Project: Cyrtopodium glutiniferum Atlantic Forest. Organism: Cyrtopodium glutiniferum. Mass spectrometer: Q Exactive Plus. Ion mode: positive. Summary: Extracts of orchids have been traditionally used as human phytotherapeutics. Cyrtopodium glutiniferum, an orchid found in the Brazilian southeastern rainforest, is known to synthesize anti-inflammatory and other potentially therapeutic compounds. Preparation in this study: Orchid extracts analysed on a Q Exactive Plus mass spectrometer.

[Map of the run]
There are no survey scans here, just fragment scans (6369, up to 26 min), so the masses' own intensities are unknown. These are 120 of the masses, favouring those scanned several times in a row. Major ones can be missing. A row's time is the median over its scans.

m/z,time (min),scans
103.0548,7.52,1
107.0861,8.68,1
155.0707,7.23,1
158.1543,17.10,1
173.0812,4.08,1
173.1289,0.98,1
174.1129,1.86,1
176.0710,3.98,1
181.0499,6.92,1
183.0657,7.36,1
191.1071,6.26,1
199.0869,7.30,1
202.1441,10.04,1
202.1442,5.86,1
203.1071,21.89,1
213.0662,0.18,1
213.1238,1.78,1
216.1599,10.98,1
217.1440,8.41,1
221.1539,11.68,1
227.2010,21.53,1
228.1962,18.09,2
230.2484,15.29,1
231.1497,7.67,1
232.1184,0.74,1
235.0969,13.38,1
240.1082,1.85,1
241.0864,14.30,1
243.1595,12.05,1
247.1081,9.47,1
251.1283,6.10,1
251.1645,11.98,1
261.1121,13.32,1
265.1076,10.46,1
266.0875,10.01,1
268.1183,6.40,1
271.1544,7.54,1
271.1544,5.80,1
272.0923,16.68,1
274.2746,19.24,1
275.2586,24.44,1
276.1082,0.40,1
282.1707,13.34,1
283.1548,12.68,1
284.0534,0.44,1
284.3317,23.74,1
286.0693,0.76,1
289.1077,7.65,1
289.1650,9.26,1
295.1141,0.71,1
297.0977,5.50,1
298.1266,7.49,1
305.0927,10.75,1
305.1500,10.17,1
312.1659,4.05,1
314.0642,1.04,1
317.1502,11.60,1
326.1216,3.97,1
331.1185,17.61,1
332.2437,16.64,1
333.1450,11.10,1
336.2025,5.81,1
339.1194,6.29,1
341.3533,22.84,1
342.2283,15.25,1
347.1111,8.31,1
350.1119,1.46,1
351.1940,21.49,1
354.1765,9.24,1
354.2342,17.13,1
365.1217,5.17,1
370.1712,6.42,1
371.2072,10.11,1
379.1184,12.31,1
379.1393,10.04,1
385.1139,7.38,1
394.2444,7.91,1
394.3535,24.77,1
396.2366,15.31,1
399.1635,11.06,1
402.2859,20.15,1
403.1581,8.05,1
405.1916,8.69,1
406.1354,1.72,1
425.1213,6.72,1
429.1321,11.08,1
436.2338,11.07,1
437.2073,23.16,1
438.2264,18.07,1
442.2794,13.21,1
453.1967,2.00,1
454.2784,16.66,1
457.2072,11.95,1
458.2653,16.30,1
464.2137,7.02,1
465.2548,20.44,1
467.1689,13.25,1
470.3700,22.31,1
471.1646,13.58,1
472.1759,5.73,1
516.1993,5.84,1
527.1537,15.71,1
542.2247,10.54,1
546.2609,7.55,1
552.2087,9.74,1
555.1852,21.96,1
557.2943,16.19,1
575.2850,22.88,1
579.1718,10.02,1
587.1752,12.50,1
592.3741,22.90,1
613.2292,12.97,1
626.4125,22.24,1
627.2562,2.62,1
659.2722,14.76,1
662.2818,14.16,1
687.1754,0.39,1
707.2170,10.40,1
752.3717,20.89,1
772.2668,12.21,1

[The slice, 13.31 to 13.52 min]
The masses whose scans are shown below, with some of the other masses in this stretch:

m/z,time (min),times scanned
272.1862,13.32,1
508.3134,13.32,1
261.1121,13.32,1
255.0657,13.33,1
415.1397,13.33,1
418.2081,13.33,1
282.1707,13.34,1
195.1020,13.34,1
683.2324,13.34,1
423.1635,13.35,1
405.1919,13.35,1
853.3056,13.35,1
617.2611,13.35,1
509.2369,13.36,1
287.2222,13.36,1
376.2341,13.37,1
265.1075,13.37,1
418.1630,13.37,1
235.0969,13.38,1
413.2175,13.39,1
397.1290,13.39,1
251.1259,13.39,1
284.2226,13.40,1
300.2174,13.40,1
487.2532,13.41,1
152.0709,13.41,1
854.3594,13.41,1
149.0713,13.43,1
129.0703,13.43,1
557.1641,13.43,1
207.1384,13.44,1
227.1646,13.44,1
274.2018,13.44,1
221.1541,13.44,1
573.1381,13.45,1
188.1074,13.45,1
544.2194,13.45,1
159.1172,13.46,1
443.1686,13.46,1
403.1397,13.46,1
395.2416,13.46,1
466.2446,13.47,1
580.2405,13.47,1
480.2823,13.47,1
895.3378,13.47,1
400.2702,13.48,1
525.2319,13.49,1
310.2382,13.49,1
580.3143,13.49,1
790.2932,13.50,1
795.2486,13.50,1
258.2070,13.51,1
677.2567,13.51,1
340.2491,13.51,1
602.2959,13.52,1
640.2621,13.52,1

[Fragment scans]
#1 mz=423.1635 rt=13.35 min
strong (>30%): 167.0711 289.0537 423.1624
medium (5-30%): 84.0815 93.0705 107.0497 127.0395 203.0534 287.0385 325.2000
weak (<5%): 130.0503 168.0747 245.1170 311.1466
Low-mass fragments fit 167.0711 C9H11O3+, 130.0503 C5H8NO3+, 127.0395 C6H7O3+, 107.0497 C7H7O+, 93.0705 C7H9+, 84.0815 C5H10N+.

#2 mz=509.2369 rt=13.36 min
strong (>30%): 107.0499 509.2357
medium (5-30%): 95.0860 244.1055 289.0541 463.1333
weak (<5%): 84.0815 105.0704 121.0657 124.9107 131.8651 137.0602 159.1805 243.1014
Low-mass fragments fit 107.0499 C7H7O+, 95.0860 C7H11+.

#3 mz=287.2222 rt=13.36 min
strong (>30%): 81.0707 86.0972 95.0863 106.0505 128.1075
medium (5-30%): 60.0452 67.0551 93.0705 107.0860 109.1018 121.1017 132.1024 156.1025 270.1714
Low-mass fragments fit 109.1018 C8H13+, 95.0863 C7H11+, 86.0972 C5H12N+, 81.0707 C6H9+. Commonly read as 86.0972 (leucine or isoleucine immonium), though other structures fit.

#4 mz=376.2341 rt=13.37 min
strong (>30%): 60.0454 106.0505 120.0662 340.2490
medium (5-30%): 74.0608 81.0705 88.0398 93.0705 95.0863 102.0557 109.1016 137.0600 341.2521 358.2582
Low-mass fragments fit 120.0662 C4H10NO3+, 109.1016 C8H13+, 106.0505 C3H8NO3+, 102.0557 C4H8NO2+, 95.0863 C7H11+, 93.0705 C7H9+, 88.0398 C3H6NO2+, 81.0705 C6H9+, 74.0608 C3H8NO+.

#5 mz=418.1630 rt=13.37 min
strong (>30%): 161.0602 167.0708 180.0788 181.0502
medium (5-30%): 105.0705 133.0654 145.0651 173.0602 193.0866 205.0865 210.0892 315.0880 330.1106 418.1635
Low-mass fragments fit 145.0651 C10H9O+, 105.0705 C8H9+. Formula candidates: C18H29NO8P+ 0.09.

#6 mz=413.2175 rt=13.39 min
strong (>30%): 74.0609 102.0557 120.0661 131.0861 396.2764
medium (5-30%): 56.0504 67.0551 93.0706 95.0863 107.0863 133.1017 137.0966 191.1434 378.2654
Low-mass fragments fit 137.0966 C9H13O+, 133.1017 C10H13+, 131.0861 C10H11+, 120.0661 C4H10NO3+, 107.0863 C8H11+, 102.0557 C4H8NO2+, 95.0863 C7H11+, 93.0706 C7H9+, 74.0609 C3H8NO+, 67.0551 C5H7+.

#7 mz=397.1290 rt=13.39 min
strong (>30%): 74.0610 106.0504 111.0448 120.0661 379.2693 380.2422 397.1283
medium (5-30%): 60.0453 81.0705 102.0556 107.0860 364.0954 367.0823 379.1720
Ion formula probably C22H21O7+.

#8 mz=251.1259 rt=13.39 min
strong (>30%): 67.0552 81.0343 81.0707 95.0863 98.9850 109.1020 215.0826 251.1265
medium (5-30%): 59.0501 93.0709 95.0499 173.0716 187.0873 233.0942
C12H20NaO4+; most likely C12H20O4 as [M+Na]+. No structure assigned. This scan alone may not settle the call.
Peaks: 59.0501 C3H7O+ | 67.0552 C5H7+ | 81.0343 C5H5O+ | 81.0707 C6H9+ | 93.0709 C7H9+ | 95.0499 C6H7O+ | 95.0863 C7H11+ | 109.1020 C8H13+ | 251.1265 precursor

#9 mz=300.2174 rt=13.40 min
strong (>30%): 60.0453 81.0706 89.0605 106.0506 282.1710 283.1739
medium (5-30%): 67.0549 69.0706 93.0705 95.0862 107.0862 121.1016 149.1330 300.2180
Likely the lipid FA 13:1 amide of serine (C16H29NO4, [M+H]+).
Peaks: 60.0453 C2H6NO+ | 67.0549 C5H7+ | 69.0706 C5H9+ | 81.0706 C6H9+ | 93.0705 C7H9+ | 95.0862 C7H11+ | 106.0506 C3H8NO3+ | 107.0862 C8H11+ | 121.1016 C9H13+ | 149.1330 C11H17+ | 300.2180 precursor

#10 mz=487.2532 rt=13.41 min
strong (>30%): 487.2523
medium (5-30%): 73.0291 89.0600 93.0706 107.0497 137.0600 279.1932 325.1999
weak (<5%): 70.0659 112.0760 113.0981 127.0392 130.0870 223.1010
Losses from the precursor: C6H10O5 to 325.1999. Low-mass fragments fit 130.0870 C6H12NO2+, 112.0760 C6H10NO+, 107.0497 C7H7O+, 93.0706 C7H9+, 89.0600 C4H9O2+, 73.0291 C3H5O2+, 70.0659 C4H8N+. Commonly read as 89.0600 (polyethylene glycol unit), though other structures fit.

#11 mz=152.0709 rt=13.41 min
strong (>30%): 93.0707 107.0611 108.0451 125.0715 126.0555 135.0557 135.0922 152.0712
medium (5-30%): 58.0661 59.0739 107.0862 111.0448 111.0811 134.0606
The ion is C8H10NO2+.
Peaks: 93.0707 C7H9+ | 108.0451 C6H6NO+ | 111.0448 C6H7O2+ | 126.0555 C6H8NO2+ | 134.0606 C8H8NO+ | 152.0712 precursor

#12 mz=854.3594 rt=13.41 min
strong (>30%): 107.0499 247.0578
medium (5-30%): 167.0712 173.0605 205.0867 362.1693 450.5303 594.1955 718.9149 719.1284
Ion formula probably C44H56NO16+. This ion alone may not settle the call.
Peaks: 107.0499 C7H7O+ | 167.0712 C9H11O3+ | 173.0605 C11H9O2+ | 205.0867 C12H13O3+ | 362.1693 C27H22O+•

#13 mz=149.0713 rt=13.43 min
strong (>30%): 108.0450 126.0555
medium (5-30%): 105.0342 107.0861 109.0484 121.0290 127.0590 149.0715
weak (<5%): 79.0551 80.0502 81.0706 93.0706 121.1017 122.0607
Ion formula probably C8H9N2O+.

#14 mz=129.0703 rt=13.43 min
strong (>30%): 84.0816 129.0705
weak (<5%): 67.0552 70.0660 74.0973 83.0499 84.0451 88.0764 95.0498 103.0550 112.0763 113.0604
Unknown.

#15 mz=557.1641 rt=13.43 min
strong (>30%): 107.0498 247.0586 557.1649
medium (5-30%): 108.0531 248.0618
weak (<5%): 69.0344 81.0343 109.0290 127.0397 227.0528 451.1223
Tentatively CC(=O)OCC1OC(Oc2ccc(COC(=O)C(O)(CC(=O)O)Cc3ccccc3)cc2)C(O)C(O)C1O or a related isomer (C26H30O12, [M+Na]+).
Peaks: 107.0498 C7H7O+ | 247.0586 C11H12NaO5+ | 557.1649 precursor

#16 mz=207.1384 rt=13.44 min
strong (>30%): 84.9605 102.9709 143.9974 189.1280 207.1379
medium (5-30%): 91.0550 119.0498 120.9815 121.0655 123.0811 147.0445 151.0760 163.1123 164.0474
The ion is C13H19O2+.

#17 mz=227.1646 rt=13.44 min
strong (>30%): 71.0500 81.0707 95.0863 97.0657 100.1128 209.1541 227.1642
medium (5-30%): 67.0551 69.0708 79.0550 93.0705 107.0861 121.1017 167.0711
C13H23O3+; most likely C13H22O3 as [M+H]+. No structure assigned.
Peaks: 67.0551 C5H7+ | 69.0708 C5H9+ | 71.0500 C4H7O+ | 79.0550 C6H7+ | 81.0707 C6H9+ | 93.0705 C7H9+ | 95.0863 C7H11+ | 97.0657 C6H9O+ | 107.0861 C8H11+ | 121.1017 C9H13+ | 209.1541 C13H21O2+ | 227.1642 precursor

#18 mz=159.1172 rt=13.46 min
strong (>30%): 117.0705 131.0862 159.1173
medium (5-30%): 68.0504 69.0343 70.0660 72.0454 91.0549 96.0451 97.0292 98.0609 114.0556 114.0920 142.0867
Losses from the precursor: C2H4 to 131.0862, C3H6 to 117.0705, C5H8 to 91.0549. Low-mass fragments fit 131.0862 C10H11+, 117.0705 C9H9+, 91.0549 C7H7+. Commonly read as 91.0549 (benzyl or tropylium), though other structures fit.

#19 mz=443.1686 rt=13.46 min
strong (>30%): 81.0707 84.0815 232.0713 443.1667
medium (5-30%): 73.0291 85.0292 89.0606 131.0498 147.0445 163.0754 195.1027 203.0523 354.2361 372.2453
Low-mass fragments fit 89.0606 C4H9O2+, 85.0292 C4H5O2+, 84.0815 C5H10N+, 81.0707 C6H9+, 73.0291 C3H5O2+. Commonly read as 89.0606 (polyethylene glycol unit), 84.0815 (lysine or pipecolate immonium), though other structures fit.

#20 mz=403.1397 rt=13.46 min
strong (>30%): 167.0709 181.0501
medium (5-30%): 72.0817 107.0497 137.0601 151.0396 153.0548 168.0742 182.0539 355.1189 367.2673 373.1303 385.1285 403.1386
C21H23O8+; most likely C21H22O8 as [M+H]+. No structure assigned.
Peaks: 107.0497 C7H7O+ | 137.0601 C8H9O2+ | 151.0396 C8H7O3+ | 153.0548 C8H9O3+ | 167.0709 C9H11O3+ | 181.0501 C9H9O4+ | 355.1189 C20H19O6+ | 373.1303 C20H21O7+ | 403.1386 precursor

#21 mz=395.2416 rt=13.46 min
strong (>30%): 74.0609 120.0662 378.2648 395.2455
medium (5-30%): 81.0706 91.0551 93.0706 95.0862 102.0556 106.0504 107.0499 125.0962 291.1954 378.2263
Low-mass fragments fit 120.0662 C4H10NO3+, 107.0499 C7H7O+, 106.0504 C3H8NO3+, 102.0556 C4H8NO2+, 95.0862 C7H11+, 93.0706 C7H9+, 91.0551 C7H7+, 81.0706 C6H9+, 74.0609 C3H8NO+. Commonly read as 91.0551 (benzyl or tropylium), though other structures fit.

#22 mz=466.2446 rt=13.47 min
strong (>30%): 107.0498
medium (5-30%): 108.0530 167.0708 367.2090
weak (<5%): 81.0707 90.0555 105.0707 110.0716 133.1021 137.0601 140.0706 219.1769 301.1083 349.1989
Ion formula probably C24H36NO8+.
Peaks: 107.0498 C7H7O+ | 167.0708 C9H11O3+

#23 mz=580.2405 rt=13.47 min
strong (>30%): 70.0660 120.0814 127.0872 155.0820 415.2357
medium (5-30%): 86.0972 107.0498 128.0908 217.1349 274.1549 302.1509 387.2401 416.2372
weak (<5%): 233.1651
Low-mass fragments fit 155.0820 C7H11N2O2+, 127.0872 C6H11N2O+, 120.0814 C8H10N+, 107.0498 C7H7O+, 86.0972 C5H12N+. Commonly read as 120.0814 (phenylalanine immonium), 86.0972 (leucine or isoleucine immonium), though other structures fit.

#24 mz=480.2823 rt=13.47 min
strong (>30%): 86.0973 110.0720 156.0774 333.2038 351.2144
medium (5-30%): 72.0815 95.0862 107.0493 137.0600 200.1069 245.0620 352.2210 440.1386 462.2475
Low-mass fragments fit 156.0774 C6H10N3O2+, 110.0720 C5H8N3+, 107.0493 C7H7O+, 95.0862 C7H11+, 86.0973 C5H12N+, 72.0815 C4H10N+. Commonly read as 110.0720 (histidine immonium), 86.0973 (leucine or isoleucine immonium), though other structures fit.

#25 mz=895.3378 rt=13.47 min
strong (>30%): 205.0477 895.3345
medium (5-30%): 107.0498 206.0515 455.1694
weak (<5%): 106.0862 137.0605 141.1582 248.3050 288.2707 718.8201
Low-mass fragments fit 137.0605 C8H9O2+, 107.0498 C7H7O+.

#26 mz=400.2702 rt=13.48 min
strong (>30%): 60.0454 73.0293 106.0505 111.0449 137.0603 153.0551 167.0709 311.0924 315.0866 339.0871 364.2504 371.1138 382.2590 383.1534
C21H38NO6+; most likely C21H37NO6 as [M+H]+. No structure assigned.
Peaks: 60.0454 C2H6NO+ | 73.0293 C3H5O2+ | 106.0505 C3H8NO3+ | 111.0449 C6H7O2+ | 137.0603 C8H9O2+ | 153.0551 C8H9O3+ | 167.0709 C9H11O3+ | 364.2504 C21H34NO4+

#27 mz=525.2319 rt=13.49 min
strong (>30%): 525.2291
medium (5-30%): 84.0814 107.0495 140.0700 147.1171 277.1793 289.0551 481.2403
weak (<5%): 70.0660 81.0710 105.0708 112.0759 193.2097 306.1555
Low-mass fragments fit 112.0759 C6H10NO+, 107.0495 C7H7O+, 105.0708 C8H9+, 84.0814 C5H10N+, 70.0660 C4H8N+. Commonly read as 84.0814 (lysine or pipecolate immonium), 70.0660 (proline immonium), though other structures fit.

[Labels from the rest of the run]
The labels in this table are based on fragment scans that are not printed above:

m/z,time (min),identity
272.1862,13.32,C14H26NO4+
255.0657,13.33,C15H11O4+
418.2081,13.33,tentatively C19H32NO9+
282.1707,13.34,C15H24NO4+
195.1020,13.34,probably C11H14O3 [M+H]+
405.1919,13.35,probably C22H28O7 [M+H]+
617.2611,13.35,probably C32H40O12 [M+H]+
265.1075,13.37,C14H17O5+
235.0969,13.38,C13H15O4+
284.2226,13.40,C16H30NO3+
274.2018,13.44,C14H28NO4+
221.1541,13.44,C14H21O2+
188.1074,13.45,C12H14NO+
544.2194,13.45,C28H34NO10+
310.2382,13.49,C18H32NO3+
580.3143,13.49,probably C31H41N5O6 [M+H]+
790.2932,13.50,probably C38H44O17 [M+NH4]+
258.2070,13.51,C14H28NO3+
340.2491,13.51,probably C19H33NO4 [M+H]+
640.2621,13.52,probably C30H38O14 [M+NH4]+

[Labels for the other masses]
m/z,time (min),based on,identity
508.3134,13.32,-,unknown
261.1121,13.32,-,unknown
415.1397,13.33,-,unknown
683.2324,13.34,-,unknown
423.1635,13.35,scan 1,unknown
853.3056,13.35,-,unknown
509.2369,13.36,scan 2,unknown
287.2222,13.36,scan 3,unknown
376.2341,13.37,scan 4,unknown
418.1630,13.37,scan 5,unknown
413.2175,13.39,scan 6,unknown
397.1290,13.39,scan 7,tentatively C22H21O7+
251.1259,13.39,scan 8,probably C12H20O4 [M+Na]+
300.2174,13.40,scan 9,"likely FA 13:1 amide of serine, C16H29NO4 [M+H]+"
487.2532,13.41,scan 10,unknown
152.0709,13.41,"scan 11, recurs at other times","C8H10NO2+ (perhaps background, or a peak's tail)"
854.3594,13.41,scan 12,tentatively C44H56NO16+
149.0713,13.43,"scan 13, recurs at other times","tentatively C8H9N2O+ (perhaps background, or a peak's tail)"
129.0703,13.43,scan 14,unknown
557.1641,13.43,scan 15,"tentatively CC(=O)OCC1OC(Oc2ccc(COC(=O)C(O)(CC(=O)O)Cc3ccccc3)cc2)C(O)C(O)C1O or an isomer, C26H30O12 [M+Na]+"
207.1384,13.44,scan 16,probably C13H19O2+
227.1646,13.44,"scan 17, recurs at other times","probably C13H22O3 [M+H]+ (perhaps background, or a peak's tail)"
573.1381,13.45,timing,probably [M+K]+ of the molecule that gives 557.1641 (C26H30O12)
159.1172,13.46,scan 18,unknown
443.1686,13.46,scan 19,unknown
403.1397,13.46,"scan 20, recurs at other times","probably C21H22O8 [M+H]+ (perhaps background, or a peak's tail)"
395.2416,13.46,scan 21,unknown
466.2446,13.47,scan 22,tentatively C24H36NO8+
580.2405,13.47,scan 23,unknown
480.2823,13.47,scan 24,unknown
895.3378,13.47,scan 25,unknown
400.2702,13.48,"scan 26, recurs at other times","probably C21H37NO6 [M+H]+ (perhaps background, or a peak's tail)"
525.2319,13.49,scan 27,unknown
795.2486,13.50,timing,probably [M+Na]+ of the molecule that gives 790.2932 (C38H44O17)
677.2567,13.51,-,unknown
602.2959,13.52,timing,probably [M+Na]+ of the molecule that gives 580.3143 (C31H41N5O6)

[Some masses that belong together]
- At 13.43 min, 2 masses probably come from one molecule, tentatively CC(=O)OCC1OC(Oc2ccc(COC(=O)C(O)(CC(=O)O)Cc3ccccc3)cc2)C(O)C(O)C1O or an isomer (C26H30O12): 557.1641 [M+Na]+ and 573.1381 [M+K]+.
- At 13.49 min, 2 masses probably come from one molecule, C31H41N5O6: 580.3143 [M+H]+ and 602.2959 [M+Na]+.
- At 13.50 min, 2 masses probably come from one molecule, C38H44O17: 790.2932 [M+NH4]+ and 795.2486 [M+Na]+.